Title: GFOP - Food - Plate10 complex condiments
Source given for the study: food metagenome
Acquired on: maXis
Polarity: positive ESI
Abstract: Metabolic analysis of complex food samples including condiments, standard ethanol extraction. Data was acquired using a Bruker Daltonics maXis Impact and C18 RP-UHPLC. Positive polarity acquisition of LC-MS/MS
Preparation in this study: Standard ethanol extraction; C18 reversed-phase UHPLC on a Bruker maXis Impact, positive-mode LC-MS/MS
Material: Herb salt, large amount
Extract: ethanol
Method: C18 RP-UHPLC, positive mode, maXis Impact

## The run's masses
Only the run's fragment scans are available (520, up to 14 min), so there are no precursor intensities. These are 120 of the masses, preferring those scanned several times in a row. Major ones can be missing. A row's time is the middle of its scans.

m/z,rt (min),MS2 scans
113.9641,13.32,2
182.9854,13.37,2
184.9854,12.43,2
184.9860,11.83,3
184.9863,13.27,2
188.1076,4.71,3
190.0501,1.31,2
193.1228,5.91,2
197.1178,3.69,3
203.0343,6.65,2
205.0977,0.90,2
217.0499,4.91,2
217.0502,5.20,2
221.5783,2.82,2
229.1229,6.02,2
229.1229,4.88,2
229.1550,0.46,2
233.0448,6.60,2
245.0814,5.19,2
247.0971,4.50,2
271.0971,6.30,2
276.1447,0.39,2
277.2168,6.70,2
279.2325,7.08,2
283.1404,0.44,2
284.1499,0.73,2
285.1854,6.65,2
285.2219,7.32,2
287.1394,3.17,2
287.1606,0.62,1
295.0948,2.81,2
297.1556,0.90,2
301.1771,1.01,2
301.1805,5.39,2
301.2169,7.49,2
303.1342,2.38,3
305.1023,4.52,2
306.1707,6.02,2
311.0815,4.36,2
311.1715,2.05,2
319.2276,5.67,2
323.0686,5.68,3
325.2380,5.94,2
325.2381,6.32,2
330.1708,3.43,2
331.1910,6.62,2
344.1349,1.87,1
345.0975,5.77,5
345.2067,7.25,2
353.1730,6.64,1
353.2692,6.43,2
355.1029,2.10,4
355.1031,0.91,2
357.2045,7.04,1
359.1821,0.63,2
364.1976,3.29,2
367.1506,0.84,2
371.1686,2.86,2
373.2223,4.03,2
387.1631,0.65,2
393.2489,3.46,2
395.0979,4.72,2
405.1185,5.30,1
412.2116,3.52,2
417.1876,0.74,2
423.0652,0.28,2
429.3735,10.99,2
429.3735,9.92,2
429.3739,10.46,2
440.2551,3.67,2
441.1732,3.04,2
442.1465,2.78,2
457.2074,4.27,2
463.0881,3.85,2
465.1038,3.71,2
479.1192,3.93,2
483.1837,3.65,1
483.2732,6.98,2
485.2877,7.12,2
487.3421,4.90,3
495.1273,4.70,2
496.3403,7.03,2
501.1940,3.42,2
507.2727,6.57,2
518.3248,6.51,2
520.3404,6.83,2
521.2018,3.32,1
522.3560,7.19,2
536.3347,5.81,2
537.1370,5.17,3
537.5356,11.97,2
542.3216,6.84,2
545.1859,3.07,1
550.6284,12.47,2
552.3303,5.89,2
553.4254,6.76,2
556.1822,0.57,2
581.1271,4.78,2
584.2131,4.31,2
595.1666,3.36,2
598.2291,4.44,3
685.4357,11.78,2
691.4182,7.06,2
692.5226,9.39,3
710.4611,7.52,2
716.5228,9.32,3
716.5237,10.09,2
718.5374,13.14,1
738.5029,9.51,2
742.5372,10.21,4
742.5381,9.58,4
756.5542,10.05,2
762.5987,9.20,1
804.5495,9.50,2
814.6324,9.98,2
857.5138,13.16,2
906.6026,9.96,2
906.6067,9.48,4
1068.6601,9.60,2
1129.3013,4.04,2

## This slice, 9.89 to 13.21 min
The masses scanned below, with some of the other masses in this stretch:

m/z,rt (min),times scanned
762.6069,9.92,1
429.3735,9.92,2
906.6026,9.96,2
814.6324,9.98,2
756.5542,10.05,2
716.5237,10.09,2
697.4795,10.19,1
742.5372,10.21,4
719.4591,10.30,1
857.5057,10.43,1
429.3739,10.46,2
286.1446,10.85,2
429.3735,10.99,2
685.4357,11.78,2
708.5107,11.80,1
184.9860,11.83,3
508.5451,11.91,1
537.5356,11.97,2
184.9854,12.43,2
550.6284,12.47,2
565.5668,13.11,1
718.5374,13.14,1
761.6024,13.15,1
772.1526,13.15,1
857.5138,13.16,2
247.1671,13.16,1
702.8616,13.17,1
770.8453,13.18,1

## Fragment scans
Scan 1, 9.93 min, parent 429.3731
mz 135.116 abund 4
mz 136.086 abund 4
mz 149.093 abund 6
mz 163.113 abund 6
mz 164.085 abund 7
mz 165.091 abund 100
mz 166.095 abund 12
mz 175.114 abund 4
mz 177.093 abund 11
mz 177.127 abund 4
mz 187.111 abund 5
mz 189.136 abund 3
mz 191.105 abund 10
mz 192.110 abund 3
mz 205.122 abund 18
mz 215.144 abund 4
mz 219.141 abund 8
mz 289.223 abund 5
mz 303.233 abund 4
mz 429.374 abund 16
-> The ion is C29H49O2+. Estimated probability 0.94. Class: Prenol lipids. A better scan would help confirm this.
Assigned peaks: m/z 163.113 C11H15O+ | m/z 165.091 C10H13O2+ | m/z 215.144 C15H19O+ | m/z 429.374 C29H49O2+ precursor

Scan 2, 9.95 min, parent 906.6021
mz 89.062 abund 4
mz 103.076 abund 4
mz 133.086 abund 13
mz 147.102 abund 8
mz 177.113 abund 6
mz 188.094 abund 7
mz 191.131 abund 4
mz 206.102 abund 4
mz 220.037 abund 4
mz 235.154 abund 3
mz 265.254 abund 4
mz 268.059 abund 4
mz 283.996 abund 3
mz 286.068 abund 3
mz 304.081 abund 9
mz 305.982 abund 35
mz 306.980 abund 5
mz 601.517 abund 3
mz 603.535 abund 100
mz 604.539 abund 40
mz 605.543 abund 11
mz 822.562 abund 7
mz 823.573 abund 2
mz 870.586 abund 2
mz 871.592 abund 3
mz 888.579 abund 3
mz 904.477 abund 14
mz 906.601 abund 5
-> C47H89NO13P+; most likely C47H88NO13P as [M+H]+. No structure assigned. Estimated probability 0.97. Class: Glycerophospholipids.
Assigned peaks: m/z 103.076 C5H11O2+ | m/z 147.102 C7H15O3+ | m/z 220.037 C7H11NO5P+ | m/z 265.254 C18H33O+ | m/z 268.059 C8H15NO7P+ | m/z 304.081 C8H19NO9P+ | m/z 603.535 C39H71O4+ | m/z 906.601 C47H89NO13P+ precursor
Possible structures for C47H88NO13P [M+H]+ (probability): CCCCCC=CCC=CCCCCCCCC(=O)OC(COC(=O)CCCCCCCCCCCCCCCCC)COP(=O)(O)OCCNCC1(O)OCC(O)C(O)C1O: 46% | not listed: 54%

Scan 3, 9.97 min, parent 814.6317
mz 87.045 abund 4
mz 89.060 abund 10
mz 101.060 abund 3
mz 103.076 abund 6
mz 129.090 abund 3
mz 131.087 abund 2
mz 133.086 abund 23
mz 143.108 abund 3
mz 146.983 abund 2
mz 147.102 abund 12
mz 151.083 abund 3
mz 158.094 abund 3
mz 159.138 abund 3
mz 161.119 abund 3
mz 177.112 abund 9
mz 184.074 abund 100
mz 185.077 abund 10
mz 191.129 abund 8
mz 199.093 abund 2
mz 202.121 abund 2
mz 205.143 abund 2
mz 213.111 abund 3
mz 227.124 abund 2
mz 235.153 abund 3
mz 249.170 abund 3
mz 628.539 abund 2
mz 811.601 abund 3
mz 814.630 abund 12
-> C46H89NO8P+; most likely C46H88NO8P as [M+H]+. No structure assigned. Estimated probability 0.80. Class: Glycerophospholipids.
Assigned peaks: m/z 103.076 C5H11O2+ | m/z 147.102 C7H15O3+ | m/z 184.074 C5H15NO4P+ | m/z 191.129 C9H19O4+ | m/z 814.630 C46H89NO8P+ precursor

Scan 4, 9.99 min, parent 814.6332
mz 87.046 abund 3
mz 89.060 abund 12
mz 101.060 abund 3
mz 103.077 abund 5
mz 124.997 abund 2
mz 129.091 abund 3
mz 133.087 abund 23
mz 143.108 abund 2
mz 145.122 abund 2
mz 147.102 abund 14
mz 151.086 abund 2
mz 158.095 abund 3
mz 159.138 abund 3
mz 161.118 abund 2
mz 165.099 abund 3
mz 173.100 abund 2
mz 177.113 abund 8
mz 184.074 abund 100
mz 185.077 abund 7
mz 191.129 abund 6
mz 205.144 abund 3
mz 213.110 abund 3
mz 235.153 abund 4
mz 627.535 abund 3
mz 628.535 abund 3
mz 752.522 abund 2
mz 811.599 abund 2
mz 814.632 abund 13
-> PC 38:2, C46H88NO8P, [M+H]+; phosphatidylcholine by its class-specific fragments. Only the total of carbons and double bonds is known.
Assigned peaks: m/z 147.102 C7H15O3+ | m/z 184.074 C5H15NO4P+ | m/z 191.129 C9H19O4+ | m/z 814.632 C46H89NO8P+ precursor

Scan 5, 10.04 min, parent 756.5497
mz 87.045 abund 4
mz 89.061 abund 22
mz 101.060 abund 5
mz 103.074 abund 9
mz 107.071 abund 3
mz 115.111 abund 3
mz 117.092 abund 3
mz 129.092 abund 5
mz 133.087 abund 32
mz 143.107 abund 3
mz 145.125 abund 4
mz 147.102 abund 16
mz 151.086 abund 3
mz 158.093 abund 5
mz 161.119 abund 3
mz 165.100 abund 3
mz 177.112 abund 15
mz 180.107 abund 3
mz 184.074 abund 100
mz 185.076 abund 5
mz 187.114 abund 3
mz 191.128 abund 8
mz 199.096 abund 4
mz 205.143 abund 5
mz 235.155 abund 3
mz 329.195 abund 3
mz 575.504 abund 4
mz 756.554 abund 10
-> By mass alone: 147.102 C7H15O3+, 133.087 C6H13O3+, 129.092 C7H13O2+, 89.061 C4H9O2+. Possible markers: 133.087 (polyethylene glycol unit), 89.061 (polyethylene glycol unit). Formula: undetermined. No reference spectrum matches.

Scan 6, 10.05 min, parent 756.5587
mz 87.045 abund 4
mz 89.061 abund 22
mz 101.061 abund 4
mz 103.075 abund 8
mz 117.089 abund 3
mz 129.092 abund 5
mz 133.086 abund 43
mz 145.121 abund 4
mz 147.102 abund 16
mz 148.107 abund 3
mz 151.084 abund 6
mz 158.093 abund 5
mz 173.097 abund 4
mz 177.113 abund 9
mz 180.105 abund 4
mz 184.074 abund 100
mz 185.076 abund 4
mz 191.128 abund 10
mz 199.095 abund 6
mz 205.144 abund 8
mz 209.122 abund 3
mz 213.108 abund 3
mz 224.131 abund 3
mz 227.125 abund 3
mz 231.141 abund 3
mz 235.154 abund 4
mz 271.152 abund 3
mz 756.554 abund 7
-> Fragments are those of a phosphatidylcholine. Mass fits PC 34:3, C42H78NO8P, as [M+H]+. Only the total of carbons and double bonds is known.
Assigned peaks: m/z 87.045 C4H7O2+ | m/z 101.061 C5H9O2+ | m/z 103.075 C5H11O2+ | m/z 129.092 C7H13O2+ | m/z 147.102 C7H15O3+ | m/z 173.097 C12H13O+ | m/z 184.074 C5H15NO4P+ | m/z 191.128 C9H19O4+ | m/z 205.144 C10H21O4+ | m/z 235.154 C11H23O5+ | m/z 756.554 C42H79NO8P+ precursor

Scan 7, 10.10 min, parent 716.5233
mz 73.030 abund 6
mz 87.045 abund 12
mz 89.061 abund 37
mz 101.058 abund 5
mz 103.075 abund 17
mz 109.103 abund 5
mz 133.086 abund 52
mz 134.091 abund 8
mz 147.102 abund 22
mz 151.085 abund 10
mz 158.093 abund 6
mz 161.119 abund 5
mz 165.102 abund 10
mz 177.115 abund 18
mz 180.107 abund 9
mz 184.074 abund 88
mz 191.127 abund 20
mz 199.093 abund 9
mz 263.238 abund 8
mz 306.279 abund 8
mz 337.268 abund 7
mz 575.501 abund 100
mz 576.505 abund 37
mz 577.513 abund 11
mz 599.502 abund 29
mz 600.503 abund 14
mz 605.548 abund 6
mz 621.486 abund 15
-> The ion is C39H75NO8P+. Estimated probability 0.99. Class: Glycerophospholipids.
Assigned peaks: m/z 73.030 C3H5O2+ | m/z 103.075 C5H11O2+ | m/z 147.102 C7H15O3+ | m/z 184.074 C5H15NO4P+ | m/z 263.238 C18H31O+ | m/z 306.279 C20H36NO+ | m/z 621.486 C34H70O7P+ loss of C5H5NO

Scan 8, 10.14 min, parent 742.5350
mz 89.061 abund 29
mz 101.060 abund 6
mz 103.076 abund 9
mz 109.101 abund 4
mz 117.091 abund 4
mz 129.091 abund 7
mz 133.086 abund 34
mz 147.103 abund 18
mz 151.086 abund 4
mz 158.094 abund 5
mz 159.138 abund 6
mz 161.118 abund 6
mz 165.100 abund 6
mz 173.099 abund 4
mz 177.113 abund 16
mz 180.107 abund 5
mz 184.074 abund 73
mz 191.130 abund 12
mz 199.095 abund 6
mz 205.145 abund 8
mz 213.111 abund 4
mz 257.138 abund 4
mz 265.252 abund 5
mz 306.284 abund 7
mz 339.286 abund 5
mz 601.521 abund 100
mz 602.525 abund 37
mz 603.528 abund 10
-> The ion is C41H77NO8P+. Estimated probability 0.98. Class: Glycerophospholipids.
Assigned peaks: m/z 101.060 C5H9O2+ | m/z 103.076 C5H11O2+ | m/z 109.101 C8H13+ | m/z 117.091 C6H13O2+ | m/z 129.091 C7H13O2+ | m/z 147.103 C7H15O3+ | m/z 159.138 C9H19O2+ | m/z 161.118 C8H17O3+ | m/z 184.074 C5H15NO4P+ | m/z 265.252 C18H33O+ | m/z 601.521 C39H69O4+

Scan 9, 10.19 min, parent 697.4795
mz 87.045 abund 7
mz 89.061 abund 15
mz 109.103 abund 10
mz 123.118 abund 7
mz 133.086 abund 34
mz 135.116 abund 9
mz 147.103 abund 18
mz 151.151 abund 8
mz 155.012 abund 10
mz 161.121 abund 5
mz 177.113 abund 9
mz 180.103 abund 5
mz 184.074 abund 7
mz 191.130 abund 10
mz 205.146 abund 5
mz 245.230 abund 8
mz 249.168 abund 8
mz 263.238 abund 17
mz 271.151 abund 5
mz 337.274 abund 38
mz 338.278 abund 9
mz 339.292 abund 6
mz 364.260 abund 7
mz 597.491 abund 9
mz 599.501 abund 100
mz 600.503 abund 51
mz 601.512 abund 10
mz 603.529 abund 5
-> Tentative composition C39H70O8P+.

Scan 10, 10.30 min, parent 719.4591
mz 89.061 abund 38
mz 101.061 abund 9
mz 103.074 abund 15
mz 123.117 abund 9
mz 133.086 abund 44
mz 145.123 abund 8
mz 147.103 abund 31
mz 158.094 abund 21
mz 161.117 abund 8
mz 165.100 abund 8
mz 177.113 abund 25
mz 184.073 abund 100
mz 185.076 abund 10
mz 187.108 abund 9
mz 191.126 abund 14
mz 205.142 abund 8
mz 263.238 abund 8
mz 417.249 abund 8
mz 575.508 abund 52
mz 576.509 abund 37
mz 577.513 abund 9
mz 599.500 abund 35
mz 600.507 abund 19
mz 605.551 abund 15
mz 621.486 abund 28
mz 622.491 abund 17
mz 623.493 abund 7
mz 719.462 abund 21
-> By mass alone: 147.103 C7H15O3+, 145.123 C8H17O2+, 123.117 C9H15+. Formula: undetermined. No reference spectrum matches.

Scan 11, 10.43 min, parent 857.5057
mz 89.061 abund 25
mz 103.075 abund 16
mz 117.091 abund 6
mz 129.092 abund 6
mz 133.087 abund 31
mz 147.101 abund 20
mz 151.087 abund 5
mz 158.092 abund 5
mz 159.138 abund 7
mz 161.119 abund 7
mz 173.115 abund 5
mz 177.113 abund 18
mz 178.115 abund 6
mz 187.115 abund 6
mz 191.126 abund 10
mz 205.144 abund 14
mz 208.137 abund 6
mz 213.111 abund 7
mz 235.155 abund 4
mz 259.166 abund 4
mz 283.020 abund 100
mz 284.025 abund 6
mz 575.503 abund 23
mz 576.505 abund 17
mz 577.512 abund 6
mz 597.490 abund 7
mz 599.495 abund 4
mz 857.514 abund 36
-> By mass alone: 158.092 C6H12N3O2+, 133.087 C6H13O3+, 129.092 C7H13O2+. Possible markers: 133.087 (polyethylene glycol unit). Formula: undetermined. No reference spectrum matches.

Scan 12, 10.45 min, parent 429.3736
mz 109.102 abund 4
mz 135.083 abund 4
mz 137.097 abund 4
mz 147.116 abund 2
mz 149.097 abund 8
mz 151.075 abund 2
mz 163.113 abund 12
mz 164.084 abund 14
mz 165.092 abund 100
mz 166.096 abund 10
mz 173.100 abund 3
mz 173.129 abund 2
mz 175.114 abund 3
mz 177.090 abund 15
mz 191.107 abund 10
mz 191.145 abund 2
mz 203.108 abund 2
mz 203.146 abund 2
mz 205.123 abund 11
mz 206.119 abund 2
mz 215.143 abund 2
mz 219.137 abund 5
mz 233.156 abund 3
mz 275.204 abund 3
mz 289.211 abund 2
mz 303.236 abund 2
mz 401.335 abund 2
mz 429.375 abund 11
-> C29H49O2+; most likely C29H48O2 as [M+H]+. No structure assigned. Estimated probability 0.73. Class: Prenol lipids.
Assigned peaks: m/z 109.102 C8H13+ | m/z 137.097 C9H13O+ | m/z 149.097 C10H13O+ | m/z 163.113 C11H15O+ | m/z 164.084 C10H12O2+• | m/z 165.092 C10H13O2+ | m/z 191.107 C12H15O2+ | m/z 205.123 C13H17O2+ | m/z 429.375 C29H49O2+ precursor

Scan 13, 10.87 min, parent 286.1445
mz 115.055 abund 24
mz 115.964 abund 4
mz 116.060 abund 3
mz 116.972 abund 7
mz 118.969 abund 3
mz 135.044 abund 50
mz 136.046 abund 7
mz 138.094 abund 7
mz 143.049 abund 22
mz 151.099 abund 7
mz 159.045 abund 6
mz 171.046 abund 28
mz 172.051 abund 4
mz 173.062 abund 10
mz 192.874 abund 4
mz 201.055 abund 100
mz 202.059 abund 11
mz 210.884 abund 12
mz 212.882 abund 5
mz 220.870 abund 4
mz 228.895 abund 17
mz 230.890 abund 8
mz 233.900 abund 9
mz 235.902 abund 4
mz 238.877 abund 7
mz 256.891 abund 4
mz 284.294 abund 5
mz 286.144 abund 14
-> The ion is C17H20NO3+. Estimated probability 0.98. Class: Benzodioxoles. A better scan would help confirm this.
Assigned peaks: m/z 115.055 C9H7+ | m/z 135.044 C8H7O2+ | m/z 143.049 C10H7O+ | m/z 159.045 C10H7O2+ | m/z 201.055 C12H9O3+ loss of C5H11N | m/z 286.144 C17H20NO3+ precursor

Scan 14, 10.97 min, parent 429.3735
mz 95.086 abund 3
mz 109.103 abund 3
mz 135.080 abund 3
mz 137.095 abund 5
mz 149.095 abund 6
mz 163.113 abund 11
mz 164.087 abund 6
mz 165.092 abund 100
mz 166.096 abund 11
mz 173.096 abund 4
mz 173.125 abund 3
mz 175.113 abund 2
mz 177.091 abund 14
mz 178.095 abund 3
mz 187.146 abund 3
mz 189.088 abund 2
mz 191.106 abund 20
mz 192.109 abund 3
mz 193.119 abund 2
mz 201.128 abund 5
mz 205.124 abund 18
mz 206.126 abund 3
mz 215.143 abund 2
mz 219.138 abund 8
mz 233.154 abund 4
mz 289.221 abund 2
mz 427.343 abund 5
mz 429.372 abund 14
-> The ion is C29H49O2+. Estimated probability 0.94. Class: Prenol lipids. A better scan would help confirm this.
Assigned peaks: m/z 163.113 C11H15O+ | m/z 165.092 C10H13O2+ | m/z 173.096 C12H13O+ | m/z 177.091 C11H13O2+ | m/z 201.128 C14H17O+ | m/z 205.124 C13H17O2+ | m/z 219.138 C14H19O2+ | m/z 429.372 C29H49O2+ precursor

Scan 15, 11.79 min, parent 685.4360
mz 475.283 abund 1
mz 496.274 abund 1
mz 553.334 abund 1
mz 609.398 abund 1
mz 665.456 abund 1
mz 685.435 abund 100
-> Tentative composition C42H63NaO4P+. This ion alone may not settle the call.

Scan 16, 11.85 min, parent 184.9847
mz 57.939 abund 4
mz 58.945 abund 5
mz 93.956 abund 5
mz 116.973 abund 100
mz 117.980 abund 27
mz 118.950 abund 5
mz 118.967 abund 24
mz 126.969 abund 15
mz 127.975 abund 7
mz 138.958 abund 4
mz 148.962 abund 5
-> Reads as inorganic or metal-containing ion. Estimated probability 0.80.

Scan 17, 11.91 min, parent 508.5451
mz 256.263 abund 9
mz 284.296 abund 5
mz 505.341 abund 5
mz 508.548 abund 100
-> C34H70NO+; most likely C34H69NO as [M+H]+. No structure assigned. Estimated probability 0.94.
Assigned peaks: m/z 256.263 C16H34NO+ | m/z 284.296 C18H38NO+ | m/z 508.548 C34H70NO+ precursor
Possible structures for C34H69NO [M+H]+ (probability): N-octadecylhexadecanamide, CCCCCCCCCCCCCCCCCCNC(=O)CCCCCCCCCCCCCCC: 46% | not listed: 54%

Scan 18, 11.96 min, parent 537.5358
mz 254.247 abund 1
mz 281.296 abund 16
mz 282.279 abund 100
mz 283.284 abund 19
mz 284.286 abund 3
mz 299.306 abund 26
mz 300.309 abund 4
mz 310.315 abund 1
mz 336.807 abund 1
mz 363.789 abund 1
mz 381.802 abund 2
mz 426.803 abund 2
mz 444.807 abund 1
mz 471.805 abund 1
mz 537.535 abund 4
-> [M+H]+ of C34H68N2O2; a weak lead is N-[2-(hexadecanoylamino)ethyl]hexadecanamide, CCCCCCCCCCCCCCCC(=O)NCCNC(=O)CCCCCCCCCCCCCCC or something close to it. Estimated probability 0.66. Class: Fatty Acyls.
Assigned peaks: m/z 281.296 C18H37N2+ | m/z 282.279 C18H36NO+ | m/z 299.306 C18H39N2O+ | m/z 537.535 C34H69N2O2+ precursor

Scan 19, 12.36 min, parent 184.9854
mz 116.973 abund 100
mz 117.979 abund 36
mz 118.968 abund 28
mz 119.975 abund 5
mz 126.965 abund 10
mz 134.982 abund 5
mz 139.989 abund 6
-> Reads as inorganic or metal-containing ion. Estimated probability 0.80.

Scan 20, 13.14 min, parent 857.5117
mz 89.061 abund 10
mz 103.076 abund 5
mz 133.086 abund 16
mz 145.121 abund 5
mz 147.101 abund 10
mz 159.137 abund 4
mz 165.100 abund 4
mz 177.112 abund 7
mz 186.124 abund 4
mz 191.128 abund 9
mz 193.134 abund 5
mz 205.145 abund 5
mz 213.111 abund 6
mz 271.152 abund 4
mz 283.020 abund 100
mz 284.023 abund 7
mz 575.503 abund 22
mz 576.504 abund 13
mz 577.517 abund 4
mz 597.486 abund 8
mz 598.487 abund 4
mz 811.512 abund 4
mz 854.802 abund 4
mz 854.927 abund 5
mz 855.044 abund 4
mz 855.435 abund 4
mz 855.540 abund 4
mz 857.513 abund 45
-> C43H79NaO13P+; most likely C43H79O13P as [M+Na]+. No structure assigned. Estimated probability 0.89. Class: Glycerophospholipids. A better scan would help confirm this.
Assigned peaks: m/z 89.061 C4H9O2+ | m/z 103.076 C5H11O2+ | m/z 133.086 C6H13O3+ | m/z 147.101 C7H15O3+ | m/z 177.112 C8H17O4+ | m/z 191.128 C9H19O4+ | m/z 213.111 C9H18NaO4+ | m/z 283.020 C6H13NaO9P+ | m/z 577.517 C35H70NaO4+ | m/z 857.513 C43H79NaO13P+ precursor

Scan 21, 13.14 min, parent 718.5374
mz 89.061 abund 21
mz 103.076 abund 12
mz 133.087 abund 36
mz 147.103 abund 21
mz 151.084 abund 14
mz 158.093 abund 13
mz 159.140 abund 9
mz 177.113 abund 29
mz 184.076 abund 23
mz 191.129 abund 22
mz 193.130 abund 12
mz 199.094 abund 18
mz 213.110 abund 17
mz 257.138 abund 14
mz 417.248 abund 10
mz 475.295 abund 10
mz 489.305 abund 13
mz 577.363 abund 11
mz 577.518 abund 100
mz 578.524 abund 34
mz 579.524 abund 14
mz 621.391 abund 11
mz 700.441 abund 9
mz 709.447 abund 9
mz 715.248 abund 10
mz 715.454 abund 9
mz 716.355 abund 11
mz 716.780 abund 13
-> Tentative composition C39H77NO8P+.

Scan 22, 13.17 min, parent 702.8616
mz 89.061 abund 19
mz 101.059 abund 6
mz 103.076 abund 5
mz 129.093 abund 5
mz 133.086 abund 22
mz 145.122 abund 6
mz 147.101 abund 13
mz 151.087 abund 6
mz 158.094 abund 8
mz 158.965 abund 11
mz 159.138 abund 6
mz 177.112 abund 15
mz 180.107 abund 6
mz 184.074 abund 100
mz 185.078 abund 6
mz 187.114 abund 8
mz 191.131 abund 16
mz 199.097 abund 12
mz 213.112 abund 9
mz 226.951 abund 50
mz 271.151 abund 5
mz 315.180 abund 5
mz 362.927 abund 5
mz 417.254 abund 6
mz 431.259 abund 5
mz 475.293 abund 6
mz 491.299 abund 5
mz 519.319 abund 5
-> By mass alone: 151.087 C8H11N2O+, 133.086 C6H13O3+, 89.061 C4H9O2+. Possible markers: 133.086 (polyethylene glycol unit), 89.061 (polyethylene glycol unit). Formula: undetermined. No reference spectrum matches.

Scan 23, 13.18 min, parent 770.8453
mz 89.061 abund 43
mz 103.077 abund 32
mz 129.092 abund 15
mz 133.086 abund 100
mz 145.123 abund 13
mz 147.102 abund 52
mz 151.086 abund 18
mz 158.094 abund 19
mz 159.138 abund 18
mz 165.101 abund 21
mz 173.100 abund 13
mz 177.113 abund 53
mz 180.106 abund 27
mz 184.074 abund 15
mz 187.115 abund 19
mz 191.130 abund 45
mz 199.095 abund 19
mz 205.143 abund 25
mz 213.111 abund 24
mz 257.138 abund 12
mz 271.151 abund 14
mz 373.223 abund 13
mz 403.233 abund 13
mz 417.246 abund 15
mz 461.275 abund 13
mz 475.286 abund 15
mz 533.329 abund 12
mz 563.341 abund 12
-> By mass alone: 147.102 C7H15O3+, 145.123 C8H17O2+, 133.086 C6H13O3+, 129.092 C7H13O2+. Possible markers: 133.086 (polyethylene glycol unit). Formula: undetermined. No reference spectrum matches.

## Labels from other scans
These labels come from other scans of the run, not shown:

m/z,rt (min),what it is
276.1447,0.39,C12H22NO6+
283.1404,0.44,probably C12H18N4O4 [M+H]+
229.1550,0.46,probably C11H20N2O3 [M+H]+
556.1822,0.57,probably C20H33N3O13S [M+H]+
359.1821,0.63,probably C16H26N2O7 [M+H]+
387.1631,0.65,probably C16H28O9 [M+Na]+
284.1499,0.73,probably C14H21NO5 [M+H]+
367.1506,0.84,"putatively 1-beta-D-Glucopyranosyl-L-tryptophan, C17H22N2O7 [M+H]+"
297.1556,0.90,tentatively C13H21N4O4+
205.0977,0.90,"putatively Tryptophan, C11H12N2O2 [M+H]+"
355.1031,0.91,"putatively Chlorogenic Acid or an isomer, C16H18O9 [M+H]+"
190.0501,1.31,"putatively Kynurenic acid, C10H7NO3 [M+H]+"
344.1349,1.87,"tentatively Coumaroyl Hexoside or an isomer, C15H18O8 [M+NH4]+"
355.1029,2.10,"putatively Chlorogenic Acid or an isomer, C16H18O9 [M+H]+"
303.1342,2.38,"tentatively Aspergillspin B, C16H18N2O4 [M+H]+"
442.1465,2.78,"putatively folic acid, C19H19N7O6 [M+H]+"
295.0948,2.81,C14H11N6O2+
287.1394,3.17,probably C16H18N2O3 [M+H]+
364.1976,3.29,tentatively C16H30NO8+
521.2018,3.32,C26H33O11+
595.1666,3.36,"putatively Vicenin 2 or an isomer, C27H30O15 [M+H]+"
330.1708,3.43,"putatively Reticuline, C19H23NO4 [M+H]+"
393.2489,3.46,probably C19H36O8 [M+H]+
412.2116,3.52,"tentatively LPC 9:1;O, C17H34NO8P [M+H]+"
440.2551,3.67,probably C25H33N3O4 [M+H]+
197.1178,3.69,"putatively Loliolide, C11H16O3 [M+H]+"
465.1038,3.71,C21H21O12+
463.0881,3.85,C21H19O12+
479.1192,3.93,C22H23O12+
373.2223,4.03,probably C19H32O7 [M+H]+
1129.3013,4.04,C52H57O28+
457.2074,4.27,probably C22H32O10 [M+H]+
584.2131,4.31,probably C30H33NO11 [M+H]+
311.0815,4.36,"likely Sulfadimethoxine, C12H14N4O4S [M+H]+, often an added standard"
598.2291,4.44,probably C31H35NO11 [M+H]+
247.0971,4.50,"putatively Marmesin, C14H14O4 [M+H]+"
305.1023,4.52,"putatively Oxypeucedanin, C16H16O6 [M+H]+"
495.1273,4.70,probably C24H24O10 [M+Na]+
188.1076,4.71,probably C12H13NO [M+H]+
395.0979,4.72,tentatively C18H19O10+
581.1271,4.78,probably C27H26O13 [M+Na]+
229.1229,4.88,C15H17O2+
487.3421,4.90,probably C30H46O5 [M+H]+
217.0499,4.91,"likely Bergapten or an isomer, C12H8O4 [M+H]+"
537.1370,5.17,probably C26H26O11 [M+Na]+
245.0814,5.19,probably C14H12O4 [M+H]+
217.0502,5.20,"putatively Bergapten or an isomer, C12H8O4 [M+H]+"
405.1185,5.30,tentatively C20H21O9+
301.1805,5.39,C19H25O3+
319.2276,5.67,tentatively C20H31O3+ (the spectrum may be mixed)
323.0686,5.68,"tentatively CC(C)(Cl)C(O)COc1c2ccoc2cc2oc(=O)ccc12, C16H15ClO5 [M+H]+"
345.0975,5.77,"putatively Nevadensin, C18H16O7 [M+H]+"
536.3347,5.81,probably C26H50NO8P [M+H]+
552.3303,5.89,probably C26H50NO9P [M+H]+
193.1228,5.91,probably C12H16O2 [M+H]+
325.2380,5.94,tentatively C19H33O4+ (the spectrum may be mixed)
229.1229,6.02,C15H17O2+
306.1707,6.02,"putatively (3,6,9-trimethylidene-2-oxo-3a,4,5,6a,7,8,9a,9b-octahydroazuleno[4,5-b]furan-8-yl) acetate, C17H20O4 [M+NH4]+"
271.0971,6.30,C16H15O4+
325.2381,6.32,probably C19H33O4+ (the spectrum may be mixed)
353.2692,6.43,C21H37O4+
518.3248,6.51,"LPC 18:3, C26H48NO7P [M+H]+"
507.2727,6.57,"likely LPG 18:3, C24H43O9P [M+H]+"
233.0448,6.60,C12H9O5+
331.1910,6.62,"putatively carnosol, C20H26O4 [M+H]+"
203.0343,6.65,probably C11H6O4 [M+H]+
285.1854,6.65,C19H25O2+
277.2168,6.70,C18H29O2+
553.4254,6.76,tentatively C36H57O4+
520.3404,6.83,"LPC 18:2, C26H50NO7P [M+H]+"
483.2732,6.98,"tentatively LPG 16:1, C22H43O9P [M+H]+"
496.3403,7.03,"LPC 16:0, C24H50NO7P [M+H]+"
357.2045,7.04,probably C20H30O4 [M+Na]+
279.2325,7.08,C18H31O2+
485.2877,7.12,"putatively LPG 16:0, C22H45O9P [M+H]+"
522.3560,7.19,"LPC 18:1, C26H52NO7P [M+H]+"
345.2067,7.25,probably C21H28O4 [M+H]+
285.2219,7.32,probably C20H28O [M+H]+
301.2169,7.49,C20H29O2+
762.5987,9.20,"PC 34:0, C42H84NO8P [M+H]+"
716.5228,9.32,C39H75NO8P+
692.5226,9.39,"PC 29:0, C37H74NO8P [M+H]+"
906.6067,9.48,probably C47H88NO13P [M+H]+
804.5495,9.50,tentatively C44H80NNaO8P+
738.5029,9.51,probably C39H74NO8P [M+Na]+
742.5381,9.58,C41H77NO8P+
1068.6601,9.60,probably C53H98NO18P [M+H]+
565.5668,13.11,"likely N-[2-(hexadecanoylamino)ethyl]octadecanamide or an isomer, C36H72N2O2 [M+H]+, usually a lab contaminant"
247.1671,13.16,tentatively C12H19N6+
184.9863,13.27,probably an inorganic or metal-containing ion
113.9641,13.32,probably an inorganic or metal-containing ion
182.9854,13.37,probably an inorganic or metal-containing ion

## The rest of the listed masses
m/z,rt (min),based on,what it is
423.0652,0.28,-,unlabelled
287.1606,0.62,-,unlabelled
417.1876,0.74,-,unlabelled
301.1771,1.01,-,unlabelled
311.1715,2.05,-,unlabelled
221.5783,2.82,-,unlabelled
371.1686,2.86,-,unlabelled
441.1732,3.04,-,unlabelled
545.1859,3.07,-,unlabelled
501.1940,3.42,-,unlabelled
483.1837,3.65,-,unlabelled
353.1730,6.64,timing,probably [M+Na]+ of the molecule that gives 331.1910 (putatively carnosol)
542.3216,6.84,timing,probably [M+Na]+ of the molecule that gives 520.3404 (LPC 18:2)
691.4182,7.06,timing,probably [2M+Na]+ of the molecule that gives 357.2045 (C20H30O4)
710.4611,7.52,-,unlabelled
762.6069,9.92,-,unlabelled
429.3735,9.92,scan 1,probably C29H49O2+
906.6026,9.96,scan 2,probably C47H88NO13P [M+H]+
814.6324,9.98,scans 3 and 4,"PC 38:2, C46H88NO8P [M+H]+"
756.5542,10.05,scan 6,"PC 34:3, C42H78NO8P [M+H]+"
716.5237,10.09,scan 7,C39H75NO8P+
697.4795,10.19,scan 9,tentatively C39H70O8P+
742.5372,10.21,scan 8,C41H77NO8P+
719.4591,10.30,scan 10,unlabelled
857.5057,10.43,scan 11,unlabelled
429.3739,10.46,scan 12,probably C29H48O2 [M+H]+
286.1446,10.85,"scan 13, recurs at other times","probably C17H20NO3+ (perhaps background, or a peak's tail)"
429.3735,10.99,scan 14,probably C29H49O2+
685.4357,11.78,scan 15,tentatively C42H63NaO4P+
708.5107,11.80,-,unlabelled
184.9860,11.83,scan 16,probably an inorganic or metal-containing ion
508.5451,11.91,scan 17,probably C34H69NO [M+H]+
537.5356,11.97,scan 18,"tentatively N-[2-(hexadecanoylamino)ethyl]hexadecanamide or an isomer, C34H68N2O2 [M+H]+, usually a lab contaminant"
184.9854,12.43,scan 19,probably an inorganic or metal-containing ion
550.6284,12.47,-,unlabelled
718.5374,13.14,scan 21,tentatively C39H77NO8P+
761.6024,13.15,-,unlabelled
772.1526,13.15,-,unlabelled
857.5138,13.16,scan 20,probably C43H79O13P [M+Na]+
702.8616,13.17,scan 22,unlabelled
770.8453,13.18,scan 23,unlabelled

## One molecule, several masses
- At 6.62 min, 2 masses probably come from one molecule, putatively carnosol (C20H26O4): 331.1910 [M+H]+ and 353.1730 [M+Na]+.
- At 6.83 min, 2 masses probably come from one molecule, LPC 18:2 (C26H50NO7P): 520.3404 [M+H]+ and 542.3216 [M+Na]+.
- At 7.04 min, 2 masses probably come from one molecule, C20H30O4: 357.2045 [M+Na]+ and 691.4182 [2M+Na]+.